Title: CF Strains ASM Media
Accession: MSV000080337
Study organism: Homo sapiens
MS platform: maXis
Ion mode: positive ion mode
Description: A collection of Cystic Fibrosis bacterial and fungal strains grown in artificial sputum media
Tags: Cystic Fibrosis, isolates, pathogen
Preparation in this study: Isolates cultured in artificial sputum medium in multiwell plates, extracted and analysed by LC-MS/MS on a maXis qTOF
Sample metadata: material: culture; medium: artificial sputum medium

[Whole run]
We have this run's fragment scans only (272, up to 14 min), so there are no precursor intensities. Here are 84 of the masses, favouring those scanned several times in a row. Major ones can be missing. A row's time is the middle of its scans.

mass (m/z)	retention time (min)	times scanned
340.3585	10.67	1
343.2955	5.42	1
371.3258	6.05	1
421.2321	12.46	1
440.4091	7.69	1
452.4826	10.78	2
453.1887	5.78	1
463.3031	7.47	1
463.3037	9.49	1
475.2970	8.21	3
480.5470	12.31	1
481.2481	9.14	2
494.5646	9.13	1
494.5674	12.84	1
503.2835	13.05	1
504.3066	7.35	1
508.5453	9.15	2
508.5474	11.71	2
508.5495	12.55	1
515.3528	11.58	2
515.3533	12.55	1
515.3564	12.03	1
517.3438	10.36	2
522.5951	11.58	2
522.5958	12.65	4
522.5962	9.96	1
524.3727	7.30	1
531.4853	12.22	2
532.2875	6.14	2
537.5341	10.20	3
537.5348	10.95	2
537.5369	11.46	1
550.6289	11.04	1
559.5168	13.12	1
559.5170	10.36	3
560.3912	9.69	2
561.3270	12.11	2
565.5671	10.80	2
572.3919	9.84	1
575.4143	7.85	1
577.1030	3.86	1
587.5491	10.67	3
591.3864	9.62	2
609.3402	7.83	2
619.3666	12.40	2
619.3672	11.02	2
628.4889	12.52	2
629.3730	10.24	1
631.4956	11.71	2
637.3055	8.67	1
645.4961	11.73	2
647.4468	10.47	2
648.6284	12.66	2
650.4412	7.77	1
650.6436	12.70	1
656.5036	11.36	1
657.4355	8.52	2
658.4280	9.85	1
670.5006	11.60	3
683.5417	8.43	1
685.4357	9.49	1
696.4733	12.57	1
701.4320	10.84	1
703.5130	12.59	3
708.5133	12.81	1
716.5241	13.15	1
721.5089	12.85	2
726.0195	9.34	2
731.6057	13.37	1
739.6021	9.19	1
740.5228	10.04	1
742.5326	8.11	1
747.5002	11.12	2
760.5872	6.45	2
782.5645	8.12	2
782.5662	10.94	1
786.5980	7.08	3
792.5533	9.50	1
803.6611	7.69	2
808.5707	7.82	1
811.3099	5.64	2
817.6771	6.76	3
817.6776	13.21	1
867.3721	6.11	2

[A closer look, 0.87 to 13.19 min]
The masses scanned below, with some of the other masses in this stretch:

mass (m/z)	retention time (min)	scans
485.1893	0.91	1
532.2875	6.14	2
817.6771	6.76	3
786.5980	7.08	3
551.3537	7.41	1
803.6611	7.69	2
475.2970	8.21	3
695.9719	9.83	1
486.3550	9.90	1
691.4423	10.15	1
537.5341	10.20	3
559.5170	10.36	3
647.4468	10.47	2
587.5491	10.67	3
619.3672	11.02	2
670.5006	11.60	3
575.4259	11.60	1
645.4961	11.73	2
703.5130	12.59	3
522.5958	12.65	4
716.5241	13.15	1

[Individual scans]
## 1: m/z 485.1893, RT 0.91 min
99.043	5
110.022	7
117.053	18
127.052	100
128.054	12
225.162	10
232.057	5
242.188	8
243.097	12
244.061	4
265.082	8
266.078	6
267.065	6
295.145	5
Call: Best ion formula, uncertain: C20H29N4O10+. This scan alone may not settle the call. (p = 0.76).
Annotated peaks: 99.043: C5H7O2+; 127.052: C5H7N2O2+; 225.162: C17H21+; 232.057: C7H10N3O6+; 243.097: C10H15N2O5+; 265.082: C12H13N2O5+; 266.078: C11H12N3O5+; 295.145: C18H19N2O2+

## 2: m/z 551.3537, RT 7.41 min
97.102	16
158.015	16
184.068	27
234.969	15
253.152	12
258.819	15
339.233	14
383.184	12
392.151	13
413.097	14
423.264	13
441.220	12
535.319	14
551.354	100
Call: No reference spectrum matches. No formula scored well. Fragments with one fitting formula: 97.102 C7H13+.

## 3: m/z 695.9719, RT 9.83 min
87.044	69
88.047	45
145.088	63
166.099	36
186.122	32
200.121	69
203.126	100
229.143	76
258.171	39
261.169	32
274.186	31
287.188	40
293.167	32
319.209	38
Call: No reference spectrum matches. No formula scored well. Fragments with one fitting formula: 87.044 C4H7O2+.

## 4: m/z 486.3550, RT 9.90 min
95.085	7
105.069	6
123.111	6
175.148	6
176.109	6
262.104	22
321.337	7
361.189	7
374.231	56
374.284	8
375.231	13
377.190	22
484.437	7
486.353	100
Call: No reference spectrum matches. No formula scored well. Fragments with one fitting formula: 95.085 C7H11+.

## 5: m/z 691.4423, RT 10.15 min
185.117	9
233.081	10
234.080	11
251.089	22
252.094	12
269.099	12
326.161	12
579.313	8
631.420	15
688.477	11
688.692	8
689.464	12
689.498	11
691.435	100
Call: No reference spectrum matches. No formula scored well. Neutral losses: C2H4O2 to 631.420.

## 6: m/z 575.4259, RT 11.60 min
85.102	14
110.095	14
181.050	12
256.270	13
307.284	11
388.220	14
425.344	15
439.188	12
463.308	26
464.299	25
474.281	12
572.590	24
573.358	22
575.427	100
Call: Best ion formula, uncertain: C33H60NaO6+. This scan alone may not settle the call.

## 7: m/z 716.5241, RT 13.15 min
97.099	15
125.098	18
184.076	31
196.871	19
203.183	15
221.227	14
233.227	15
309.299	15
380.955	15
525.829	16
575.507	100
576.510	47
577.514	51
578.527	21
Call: Best ion formula, uncertain: C39H75NO8P+. Some main peaks are unassigned, so the spectrum may be mixed.

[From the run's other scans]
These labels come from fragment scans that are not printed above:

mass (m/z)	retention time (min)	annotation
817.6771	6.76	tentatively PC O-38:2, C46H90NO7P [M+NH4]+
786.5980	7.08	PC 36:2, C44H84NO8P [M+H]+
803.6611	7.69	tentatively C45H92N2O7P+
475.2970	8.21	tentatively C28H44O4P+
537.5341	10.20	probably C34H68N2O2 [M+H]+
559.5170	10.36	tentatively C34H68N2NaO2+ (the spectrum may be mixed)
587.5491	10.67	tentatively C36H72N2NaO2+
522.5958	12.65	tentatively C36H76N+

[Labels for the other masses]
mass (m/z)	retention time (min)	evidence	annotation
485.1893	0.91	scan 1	tentatively C20H29N4O10+
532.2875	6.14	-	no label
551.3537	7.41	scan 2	no label
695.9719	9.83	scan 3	no label
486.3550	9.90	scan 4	no label
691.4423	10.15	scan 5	no label
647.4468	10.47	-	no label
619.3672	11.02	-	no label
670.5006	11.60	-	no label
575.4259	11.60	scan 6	tentatively C33H60NaO6+
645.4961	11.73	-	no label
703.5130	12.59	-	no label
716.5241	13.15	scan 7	tentatively C39H75NO8P+ (the spectrum may be mixed)